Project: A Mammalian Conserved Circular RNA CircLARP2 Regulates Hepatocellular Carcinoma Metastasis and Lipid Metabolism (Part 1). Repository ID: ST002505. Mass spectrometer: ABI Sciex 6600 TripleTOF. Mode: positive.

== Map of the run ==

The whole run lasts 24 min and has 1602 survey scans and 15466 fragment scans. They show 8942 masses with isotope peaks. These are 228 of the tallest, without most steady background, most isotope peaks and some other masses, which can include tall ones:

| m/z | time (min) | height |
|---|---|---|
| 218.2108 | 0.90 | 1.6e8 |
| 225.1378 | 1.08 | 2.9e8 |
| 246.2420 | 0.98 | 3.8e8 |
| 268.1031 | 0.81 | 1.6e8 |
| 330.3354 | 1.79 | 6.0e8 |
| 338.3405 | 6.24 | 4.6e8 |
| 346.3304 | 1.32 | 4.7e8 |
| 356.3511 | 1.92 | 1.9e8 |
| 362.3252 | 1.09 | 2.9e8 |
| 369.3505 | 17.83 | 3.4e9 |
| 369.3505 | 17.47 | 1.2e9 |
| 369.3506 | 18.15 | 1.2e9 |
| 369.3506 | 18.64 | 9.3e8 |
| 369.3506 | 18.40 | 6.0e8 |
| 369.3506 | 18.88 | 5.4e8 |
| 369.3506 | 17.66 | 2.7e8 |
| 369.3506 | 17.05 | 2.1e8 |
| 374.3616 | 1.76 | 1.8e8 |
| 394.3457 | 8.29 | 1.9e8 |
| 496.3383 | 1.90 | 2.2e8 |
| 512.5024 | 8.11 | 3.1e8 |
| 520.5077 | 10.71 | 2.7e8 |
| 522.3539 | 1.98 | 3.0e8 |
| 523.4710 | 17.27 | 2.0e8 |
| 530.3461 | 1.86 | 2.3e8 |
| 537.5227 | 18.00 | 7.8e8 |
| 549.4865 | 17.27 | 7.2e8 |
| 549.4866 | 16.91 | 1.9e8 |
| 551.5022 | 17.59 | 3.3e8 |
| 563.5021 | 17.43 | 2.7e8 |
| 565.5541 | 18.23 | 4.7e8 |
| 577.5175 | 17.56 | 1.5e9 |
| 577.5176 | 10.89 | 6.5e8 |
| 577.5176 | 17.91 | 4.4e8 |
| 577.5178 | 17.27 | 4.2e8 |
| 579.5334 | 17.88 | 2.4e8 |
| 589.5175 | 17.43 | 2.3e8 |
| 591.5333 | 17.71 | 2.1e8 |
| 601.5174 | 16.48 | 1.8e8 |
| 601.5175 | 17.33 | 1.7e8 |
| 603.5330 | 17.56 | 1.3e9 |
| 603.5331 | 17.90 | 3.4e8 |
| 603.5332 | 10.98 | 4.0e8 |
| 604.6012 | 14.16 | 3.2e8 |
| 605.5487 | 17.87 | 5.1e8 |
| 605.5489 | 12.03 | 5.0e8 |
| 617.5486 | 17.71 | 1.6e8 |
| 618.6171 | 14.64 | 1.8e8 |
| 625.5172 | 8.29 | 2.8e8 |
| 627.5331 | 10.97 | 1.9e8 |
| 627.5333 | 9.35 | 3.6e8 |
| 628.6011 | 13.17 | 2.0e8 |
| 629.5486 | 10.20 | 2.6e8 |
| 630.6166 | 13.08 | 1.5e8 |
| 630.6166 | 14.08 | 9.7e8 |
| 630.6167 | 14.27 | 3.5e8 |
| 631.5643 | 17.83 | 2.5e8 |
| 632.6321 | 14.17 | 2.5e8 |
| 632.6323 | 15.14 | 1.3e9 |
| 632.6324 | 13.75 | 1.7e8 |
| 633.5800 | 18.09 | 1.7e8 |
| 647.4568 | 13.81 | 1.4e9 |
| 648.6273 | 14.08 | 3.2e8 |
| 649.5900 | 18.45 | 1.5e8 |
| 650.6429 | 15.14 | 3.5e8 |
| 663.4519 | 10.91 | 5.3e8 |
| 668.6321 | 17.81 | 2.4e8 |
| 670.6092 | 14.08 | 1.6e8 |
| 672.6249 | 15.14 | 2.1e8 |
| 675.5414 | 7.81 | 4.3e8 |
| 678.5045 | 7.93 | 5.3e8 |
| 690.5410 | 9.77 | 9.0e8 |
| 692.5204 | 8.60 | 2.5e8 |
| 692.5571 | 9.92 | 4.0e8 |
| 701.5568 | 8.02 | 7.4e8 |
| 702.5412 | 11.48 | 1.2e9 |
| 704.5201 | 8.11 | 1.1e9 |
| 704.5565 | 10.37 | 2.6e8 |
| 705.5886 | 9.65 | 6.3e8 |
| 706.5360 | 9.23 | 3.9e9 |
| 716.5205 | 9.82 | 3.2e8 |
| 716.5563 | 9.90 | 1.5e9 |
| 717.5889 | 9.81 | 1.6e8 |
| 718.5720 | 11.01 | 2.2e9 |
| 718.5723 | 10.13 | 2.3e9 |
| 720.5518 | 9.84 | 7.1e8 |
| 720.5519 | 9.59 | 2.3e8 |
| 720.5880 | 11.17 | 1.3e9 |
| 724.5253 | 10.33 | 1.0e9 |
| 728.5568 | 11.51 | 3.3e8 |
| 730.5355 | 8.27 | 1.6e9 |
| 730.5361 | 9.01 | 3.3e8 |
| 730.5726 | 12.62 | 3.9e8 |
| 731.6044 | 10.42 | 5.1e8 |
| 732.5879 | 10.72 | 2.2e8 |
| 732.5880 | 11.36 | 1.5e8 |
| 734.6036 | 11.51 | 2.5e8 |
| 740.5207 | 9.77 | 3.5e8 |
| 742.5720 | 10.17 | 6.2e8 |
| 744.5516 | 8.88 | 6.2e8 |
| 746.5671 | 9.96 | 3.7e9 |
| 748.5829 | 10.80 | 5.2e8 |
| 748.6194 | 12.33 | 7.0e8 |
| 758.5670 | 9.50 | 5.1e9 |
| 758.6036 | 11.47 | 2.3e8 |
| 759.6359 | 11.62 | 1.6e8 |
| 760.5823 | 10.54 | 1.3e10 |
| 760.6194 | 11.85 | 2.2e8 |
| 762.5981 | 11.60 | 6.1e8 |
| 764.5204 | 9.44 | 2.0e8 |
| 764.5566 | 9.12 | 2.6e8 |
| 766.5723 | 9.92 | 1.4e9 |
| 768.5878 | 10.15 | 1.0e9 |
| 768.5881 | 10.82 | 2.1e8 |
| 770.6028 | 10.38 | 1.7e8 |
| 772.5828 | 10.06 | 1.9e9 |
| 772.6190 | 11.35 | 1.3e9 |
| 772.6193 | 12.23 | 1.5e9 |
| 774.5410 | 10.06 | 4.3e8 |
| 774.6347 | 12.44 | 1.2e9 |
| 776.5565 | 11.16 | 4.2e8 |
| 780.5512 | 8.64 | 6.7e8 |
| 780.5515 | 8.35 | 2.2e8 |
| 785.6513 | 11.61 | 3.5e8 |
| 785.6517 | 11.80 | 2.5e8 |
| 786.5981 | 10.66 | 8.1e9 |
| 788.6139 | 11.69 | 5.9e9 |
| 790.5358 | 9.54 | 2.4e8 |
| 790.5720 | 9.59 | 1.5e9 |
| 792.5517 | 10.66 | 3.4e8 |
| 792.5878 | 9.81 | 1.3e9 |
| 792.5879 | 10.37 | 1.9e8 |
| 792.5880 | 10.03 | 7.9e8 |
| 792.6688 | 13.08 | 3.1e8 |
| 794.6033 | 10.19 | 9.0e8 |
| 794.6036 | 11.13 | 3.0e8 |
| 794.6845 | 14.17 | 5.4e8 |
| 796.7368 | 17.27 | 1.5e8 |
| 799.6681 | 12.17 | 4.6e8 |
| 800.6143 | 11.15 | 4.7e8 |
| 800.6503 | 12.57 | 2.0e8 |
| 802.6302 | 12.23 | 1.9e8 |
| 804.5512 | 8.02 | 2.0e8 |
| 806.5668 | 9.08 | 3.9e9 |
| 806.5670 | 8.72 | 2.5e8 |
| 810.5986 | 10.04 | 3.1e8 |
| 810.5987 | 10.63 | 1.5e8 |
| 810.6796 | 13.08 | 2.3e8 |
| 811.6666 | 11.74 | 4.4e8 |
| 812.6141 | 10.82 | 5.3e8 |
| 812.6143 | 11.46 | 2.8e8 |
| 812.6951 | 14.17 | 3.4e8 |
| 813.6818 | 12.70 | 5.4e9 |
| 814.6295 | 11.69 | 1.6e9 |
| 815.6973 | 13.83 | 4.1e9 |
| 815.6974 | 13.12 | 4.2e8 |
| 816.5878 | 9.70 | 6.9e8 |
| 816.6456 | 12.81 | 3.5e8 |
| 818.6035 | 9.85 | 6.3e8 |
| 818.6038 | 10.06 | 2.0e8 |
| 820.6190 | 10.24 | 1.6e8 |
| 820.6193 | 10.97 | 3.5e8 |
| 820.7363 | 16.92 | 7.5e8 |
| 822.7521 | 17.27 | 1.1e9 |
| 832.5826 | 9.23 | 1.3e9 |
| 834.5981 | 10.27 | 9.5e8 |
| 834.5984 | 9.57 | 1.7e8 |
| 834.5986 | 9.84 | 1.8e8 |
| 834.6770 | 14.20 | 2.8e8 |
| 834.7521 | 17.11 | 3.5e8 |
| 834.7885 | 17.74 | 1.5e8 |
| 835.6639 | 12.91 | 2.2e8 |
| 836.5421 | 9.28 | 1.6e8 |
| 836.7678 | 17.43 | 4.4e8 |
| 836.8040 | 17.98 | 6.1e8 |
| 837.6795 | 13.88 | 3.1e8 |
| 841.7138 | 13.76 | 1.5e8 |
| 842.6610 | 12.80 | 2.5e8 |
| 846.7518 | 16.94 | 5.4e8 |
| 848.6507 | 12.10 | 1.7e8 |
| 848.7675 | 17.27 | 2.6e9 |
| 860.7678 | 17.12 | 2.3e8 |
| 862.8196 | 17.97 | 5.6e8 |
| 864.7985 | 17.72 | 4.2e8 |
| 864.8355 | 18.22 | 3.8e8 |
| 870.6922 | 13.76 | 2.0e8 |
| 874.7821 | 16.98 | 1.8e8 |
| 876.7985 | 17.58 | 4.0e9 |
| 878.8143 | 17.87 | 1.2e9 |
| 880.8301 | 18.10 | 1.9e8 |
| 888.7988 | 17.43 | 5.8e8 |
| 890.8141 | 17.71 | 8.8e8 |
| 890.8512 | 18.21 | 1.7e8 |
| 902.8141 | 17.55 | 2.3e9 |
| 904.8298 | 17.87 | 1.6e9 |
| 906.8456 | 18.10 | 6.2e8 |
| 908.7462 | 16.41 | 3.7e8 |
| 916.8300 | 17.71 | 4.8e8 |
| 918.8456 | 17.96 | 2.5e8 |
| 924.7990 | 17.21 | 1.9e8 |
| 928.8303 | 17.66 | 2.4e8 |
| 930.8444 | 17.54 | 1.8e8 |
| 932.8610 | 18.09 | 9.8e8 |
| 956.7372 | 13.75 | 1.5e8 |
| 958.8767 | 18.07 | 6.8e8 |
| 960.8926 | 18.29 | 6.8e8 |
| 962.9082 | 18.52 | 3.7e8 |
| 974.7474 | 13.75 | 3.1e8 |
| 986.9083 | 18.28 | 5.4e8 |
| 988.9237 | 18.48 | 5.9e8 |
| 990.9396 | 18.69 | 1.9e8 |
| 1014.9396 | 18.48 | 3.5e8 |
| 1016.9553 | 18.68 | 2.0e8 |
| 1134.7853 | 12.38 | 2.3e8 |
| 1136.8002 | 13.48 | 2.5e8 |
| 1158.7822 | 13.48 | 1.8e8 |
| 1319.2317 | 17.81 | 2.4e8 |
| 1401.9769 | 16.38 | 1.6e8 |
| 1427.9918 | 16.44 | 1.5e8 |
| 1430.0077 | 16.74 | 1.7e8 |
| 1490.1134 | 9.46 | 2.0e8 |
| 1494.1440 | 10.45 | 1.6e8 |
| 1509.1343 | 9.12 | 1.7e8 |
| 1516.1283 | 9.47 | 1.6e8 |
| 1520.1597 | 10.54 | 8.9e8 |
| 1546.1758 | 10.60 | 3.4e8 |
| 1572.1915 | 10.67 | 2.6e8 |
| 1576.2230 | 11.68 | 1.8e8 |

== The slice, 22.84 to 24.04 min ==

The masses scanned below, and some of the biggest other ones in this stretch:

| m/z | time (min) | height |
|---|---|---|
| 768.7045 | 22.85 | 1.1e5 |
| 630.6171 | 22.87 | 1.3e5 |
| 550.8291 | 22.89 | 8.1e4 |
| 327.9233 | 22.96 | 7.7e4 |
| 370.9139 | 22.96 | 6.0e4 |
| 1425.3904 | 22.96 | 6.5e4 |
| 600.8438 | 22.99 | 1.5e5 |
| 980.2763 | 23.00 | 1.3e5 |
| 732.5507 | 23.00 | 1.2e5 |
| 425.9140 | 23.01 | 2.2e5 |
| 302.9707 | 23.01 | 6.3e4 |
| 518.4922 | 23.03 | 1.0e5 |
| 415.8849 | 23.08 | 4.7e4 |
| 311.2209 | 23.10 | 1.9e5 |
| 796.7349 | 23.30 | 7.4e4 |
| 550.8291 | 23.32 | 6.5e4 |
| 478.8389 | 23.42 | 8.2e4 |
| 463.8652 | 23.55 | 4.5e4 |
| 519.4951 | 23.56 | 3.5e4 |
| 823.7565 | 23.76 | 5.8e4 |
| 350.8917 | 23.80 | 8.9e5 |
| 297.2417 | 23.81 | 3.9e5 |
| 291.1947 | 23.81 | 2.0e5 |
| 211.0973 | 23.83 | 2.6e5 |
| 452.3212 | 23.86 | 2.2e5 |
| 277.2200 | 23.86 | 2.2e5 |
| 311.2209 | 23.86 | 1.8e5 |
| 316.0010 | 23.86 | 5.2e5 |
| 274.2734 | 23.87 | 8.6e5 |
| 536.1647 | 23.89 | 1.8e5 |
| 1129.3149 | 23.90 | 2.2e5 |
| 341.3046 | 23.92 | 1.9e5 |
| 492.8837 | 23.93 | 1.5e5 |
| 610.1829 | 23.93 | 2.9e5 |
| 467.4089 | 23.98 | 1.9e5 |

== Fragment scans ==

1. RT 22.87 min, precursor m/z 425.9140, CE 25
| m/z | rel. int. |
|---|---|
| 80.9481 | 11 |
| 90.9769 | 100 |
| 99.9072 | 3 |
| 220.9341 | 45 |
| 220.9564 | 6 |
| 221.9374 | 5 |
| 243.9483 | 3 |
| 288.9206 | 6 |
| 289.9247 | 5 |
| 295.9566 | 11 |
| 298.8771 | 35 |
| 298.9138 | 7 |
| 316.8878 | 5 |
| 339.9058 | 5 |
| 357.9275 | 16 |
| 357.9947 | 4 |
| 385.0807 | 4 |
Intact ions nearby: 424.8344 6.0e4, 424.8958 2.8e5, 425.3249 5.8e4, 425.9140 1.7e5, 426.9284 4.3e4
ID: Likely inorganic or metal-containing ion. (p = 0.80)

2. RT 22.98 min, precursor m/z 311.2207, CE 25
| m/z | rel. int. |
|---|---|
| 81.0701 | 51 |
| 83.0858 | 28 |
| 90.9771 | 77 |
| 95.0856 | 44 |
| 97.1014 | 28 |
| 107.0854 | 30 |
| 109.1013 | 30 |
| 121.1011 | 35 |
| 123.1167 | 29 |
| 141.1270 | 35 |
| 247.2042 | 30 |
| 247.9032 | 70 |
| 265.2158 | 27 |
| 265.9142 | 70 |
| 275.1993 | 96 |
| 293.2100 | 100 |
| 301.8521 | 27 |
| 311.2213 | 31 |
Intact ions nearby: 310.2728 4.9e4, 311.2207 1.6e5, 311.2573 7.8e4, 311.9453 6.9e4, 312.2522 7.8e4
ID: Ion formula C18H31O4+; adduct and structure open.

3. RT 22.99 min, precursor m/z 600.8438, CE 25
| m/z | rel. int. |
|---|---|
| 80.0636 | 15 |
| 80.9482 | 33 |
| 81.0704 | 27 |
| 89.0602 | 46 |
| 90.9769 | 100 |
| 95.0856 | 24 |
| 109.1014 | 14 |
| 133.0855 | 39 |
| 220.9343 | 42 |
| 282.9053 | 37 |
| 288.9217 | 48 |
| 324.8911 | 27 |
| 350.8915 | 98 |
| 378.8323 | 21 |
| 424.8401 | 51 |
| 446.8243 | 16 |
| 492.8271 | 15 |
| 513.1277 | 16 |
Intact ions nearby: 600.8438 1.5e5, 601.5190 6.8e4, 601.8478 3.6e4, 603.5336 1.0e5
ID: Likely inorganic or metal-containing ion. (p = 0.80)

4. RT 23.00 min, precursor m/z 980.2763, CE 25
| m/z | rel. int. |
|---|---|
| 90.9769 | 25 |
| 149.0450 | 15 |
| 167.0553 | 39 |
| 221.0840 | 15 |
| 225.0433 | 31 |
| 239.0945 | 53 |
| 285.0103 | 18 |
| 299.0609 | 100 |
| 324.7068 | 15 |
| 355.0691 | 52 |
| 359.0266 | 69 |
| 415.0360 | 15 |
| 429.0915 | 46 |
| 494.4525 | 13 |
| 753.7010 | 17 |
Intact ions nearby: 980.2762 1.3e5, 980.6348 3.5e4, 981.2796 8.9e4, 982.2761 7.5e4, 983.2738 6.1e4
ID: Likely siloxane background ion. (p = 0.95)

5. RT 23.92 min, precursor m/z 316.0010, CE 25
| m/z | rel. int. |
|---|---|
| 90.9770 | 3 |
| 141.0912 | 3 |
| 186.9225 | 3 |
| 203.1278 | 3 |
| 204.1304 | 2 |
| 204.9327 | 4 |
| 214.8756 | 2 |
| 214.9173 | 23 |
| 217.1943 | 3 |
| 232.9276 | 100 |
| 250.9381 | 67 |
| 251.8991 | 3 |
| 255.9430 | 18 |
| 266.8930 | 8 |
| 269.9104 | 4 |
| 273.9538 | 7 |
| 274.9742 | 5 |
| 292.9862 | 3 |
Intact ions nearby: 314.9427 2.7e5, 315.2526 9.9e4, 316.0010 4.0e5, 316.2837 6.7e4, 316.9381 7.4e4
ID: Likely inorganic or metal-containing ion. (p = 0.80)

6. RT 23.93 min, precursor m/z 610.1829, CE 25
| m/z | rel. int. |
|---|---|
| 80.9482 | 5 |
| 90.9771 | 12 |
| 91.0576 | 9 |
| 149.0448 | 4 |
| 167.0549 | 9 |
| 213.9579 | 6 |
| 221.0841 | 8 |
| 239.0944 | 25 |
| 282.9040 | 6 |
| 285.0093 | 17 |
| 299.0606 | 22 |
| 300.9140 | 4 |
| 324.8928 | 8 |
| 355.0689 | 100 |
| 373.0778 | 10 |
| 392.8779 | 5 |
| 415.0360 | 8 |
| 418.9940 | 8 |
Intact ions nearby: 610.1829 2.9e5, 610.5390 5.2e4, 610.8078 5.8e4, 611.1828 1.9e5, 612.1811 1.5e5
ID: Likely siloxane background ion. (p = 0.95)

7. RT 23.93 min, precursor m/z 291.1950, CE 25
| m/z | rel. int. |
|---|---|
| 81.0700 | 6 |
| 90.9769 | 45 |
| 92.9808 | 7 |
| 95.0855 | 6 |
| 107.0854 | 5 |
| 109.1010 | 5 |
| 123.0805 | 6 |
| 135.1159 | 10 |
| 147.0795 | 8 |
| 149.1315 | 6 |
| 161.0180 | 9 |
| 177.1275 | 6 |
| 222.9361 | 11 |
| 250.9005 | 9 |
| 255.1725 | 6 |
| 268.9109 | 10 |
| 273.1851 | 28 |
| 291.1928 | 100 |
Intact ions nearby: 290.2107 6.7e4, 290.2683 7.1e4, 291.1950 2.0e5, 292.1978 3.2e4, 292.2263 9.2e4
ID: Losses from the precursor: H2O to 273.1851. Fragments with one fitting formula: 123.0805 C8H11O+, 109.1010 C8H13+, 107.0854 C8H11+, 95.0855 C7H11+, 81.0700 C6H9+.

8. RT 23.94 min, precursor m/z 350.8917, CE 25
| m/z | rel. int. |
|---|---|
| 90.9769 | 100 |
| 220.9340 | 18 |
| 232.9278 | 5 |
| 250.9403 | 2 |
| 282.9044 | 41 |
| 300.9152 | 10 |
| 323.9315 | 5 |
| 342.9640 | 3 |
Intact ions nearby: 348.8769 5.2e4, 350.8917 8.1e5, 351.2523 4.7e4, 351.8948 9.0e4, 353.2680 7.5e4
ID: Likely inorganic or metal-containing ion. (p = 0.80)

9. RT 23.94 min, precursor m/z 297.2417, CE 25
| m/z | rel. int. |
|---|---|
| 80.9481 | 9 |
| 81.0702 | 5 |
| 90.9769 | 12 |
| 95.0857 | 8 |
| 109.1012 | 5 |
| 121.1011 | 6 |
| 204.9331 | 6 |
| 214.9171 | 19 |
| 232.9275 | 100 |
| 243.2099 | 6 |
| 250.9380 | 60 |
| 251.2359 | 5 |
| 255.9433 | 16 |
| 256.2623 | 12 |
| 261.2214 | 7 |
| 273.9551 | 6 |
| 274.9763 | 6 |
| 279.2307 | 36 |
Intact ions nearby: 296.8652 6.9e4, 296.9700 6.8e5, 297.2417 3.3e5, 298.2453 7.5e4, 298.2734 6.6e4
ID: Best ion formula, uncertain: C18H33O3+. Some main peaks are unassigned, so the spectrum may be mixed. The spectrum may be mixed.

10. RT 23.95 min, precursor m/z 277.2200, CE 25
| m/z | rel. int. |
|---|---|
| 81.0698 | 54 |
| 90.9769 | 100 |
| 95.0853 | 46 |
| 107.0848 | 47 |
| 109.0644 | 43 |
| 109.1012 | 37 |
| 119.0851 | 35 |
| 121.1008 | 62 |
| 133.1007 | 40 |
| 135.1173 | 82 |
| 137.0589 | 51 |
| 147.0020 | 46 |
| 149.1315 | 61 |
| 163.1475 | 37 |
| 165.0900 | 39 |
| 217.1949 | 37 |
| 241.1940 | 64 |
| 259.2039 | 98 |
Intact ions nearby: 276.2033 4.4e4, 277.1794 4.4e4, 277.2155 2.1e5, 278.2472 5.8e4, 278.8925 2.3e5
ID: No confident match or formula.

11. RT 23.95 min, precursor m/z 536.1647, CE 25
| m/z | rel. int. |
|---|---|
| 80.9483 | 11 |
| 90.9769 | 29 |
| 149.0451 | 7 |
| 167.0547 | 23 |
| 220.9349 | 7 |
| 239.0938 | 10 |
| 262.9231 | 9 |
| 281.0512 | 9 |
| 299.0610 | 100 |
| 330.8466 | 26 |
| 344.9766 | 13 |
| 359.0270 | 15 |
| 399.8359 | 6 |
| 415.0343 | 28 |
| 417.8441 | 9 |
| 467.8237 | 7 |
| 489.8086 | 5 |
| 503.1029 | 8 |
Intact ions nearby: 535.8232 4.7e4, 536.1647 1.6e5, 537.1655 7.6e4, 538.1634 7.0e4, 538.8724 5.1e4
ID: Likely siloxane background ion. (p = 0.95)

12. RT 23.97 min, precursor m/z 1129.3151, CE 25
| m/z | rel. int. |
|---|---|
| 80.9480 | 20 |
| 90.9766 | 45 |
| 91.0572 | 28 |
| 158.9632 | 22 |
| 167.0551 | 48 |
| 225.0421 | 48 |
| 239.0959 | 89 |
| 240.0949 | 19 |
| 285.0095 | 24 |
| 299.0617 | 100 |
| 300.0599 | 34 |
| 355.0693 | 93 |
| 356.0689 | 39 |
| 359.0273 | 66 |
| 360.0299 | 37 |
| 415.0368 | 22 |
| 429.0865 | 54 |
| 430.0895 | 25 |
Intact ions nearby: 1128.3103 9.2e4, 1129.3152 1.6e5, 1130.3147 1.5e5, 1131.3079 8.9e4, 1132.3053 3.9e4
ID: Likely siloxane background ion. (p = 0.95)

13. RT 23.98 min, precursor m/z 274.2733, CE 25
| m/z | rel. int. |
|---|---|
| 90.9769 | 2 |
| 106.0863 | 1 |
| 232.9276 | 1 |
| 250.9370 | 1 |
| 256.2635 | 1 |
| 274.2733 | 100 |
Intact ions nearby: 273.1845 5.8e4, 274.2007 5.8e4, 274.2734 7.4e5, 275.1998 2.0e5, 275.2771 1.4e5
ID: Ion formula C16H36NO2+; adduct and structure open.

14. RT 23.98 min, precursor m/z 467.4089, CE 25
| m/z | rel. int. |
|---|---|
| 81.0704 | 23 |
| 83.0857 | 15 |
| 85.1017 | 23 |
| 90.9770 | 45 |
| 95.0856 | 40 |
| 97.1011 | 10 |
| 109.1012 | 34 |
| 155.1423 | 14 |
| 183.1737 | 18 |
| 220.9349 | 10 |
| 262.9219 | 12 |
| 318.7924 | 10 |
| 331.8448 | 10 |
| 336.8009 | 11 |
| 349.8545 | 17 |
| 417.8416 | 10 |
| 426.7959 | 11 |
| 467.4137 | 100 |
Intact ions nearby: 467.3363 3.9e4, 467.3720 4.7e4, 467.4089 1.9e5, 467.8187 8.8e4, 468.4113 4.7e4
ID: Fragments with one fitting formula: 109.1012 C8H13+, 97.1011 C7H13+, 95.0856 C7H11+, 85.1017 C6H13+, 83.0857 C6H11+, 81.0704 C6H9+.

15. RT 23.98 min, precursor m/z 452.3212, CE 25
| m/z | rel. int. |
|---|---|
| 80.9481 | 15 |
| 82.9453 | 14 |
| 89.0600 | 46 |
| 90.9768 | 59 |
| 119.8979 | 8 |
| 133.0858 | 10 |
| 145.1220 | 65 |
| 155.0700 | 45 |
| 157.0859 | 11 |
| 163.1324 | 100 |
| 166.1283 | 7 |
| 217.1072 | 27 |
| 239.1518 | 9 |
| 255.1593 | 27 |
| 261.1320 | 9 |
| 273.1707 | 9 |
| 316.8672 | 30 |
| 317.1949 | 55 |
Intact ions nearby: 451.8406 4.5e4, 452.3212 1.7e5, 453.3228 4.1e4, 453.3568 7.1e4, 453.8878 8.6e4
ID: [M+NH4]+ of C22H42O8; probably Bis[2-(2-butoxyethoxy)ethyl] hexandioate, CCCCOCCOCCOC(=O)CCCCC(=O)OCCOCCOCCCC or a near isomer. (p = 0.88).
Ranked candidates for C22H42O8 [M+NH4]+:
- Bis[2-(2-butoxyethoxy)ethyl] hexandioate, CCCCOCCOCCOC(=O)CCCCC(=O)OCCOCCOCCCC: 0.34
- bis[2-(2-butoxyethoxy)ethyl] 2-propylpropanedioate, CCCCOCCOCCOC(=O)C(CCC)C(=O)OCCOCCOCCCC: 0.04
- bis[2-[2-(2-methylpropoxy)ethoxy]ethyl] hexanedioate, CC(C)COCCOCCOC(=O)CCCCC(=O)OCCOCCOCC(C)C: 0.04
- bis[2-(2-butoxyethoxy)ethyl] 3-methylpentanedioate, CCCCOCCOCCOC(=O)CC(C)CC(=O)OCCOCCOCCCC: 0.03
- none of these: 0.55
Assigned peaks:
- 217.1072: C10H17O5+
- 163.1324: C8H19O3+
- 157.0859: C8H13O3+
- 155.0700: C8H11O3+
- 145.1220: C8H17O2+
- 133.0858: C6H13O3+
- 89.0600: C4H9O2+

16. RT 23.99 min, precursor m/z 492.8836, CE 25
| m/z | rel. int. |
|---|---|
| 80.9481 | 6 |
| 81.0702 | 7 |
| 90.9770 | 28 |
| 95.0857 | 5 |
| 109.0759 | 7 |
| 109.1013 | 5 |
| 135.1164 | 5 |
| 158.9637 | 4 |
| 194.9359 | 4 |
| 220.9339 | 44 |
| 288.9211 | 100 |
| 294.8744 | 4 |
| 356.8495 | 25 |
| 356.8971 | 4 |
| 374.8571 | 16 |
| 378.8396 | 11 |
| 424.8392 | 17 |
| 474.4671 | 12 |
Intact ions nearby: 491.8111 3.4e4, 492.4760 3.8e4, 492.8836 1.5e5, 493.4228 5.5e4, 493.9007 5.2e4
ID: Likely inorganic or metal-containing ion. (p = 0.80)

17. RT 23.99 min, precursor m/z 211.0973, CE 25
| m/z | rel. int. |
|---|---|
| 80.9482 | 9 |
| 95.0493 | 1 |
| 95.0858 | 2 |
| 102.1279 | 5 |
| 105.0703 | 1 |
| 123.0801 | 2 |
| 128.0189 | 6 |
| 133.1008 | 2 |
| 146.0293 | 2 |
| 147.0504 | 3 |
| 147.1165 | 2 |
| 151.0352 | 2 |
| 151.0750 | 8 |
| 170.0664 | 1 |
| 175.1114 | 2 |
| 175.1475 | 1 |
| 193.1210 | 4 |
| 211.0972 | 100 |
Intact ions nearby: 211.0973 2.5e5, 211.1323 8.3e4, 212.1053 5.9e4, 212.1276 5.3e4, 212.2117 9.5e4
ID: Best ion formula, uncertain: C11H15O4+.

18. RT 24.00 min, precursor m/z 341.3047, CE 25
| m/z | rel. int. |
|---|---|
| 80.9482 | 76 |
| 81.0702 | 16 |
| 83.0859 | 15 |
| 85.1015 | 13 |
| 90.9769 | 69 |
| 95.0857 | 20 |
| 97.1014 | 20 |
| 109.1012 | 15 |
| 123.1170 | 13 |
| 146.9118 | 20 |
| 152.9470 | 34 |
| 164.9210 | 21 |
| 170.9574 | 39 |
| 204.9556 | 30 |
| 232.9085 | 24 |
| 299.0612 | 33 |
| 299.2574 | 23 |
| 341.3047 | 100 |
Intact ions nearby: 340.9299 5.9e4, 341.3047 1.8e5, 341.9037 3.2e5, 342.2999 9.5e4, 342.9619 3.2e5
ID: Fragments with one fitting formula: 123.1170 C9H15+, 109.1012 C8H13+, 97.1014 C7H13+, 95.0857 C7H11+, 85.1015 C6H13+, 83.0859 C6H11+, 81.0702 C6H9+.

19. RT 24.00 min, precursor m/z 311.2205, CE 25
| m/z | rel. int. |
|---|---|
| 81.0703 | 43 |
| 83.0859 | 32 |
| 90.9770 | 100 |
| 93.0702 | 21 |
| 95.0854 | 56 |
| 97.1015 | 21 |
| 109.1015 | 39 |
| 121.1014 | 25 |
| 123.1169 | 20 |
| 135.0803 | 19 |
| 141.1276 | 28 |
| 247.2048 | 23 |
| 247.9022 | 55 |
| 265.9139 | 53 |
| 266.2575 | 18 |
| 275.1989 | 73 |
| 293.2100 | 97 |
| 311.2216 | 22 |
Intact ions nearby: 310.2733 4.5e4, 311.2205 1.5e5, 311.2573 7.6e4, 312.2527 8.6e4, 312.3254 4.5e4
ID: Best ion formula, uncertain: C18H31O4+.

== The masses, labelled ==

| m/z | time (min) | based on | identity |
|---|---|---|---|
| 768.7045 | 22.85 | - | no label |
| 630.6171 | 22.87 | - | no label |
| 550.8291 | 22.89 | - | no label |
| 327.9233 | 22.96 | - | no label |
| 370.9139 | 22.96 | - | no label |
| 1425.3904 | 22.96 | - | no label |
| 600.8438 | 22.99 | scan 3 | probably an inorganic or metal-containing ion |
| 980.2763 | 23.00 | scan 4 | probably a siloxane background ion |
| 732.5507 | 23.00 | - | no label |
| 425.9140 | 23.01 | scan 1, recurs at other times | probably an inorganic or metal-containing ion (perhaps background, or a peak's tail) |
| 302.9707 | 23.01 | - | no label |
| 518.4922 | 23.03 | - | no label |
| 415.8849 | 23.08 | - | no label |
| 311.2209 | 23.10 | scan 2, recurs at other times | probably C18H31O4+ (perhaps background, or a peak's tail) |
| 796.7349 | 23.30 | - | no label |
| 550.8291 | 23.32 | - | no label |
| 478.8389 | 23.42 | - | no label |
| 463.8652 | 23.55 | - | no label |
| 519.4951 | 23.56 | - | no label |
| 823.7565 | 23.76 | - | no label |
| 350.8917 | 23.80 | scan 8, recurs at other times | probably an inorganic or metal-containing ion (perhaps background, or a peak's tail) |
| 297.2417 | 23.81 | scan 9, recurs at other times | tentatively C18H33O3+ (the spectrum may be mixed) (perhaps background, or a peak's tail) |
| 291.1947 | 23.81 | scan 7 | no label |
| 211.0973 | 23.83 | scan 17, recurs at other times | tentatively C11H15O4+ (perhaps background, or a peak's tail) |
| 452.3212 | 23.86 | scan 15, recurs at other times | likely Bis[2-(2-butoxyethoxy)ethyl] hexandioate or an isomer, C22H42O8 [M+NH4]+, usually a lab contaminant (perhaps background, or a peak's tail) |
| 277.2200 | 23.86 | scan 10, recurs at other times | no label (perhaps background, or a peak's tail) |
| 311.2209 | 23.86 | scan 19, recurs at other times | tentatively C18H31O4+ (perhaps background, or a peak's tail) |
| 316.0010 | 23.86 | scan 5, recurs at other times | probably an inorganic or metal-containing ion (perhaps background, or a peak's tail) |
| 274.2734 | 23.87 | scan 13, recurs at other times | probably C16H36NO2+ (perhaps background, or a peak's tail) |
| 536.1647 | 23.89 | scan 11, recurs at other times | probably a siloxane background ion (perhaps background, or a peak's tail) |
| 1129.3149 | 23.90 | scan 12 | probably a siloxane background ion |
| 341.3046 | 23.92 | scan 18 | no label |
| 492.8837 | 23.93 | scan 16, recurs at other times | probably an inorganic or metal-containing ion (perhaps background, or a peak's tail) |
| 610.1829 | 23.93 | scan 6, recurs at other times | probably a siloxane background ion (perhaps background, or a peak's tail) |
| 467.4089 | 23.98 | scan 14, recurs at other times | no label (perhaps background, or a peak's tail) |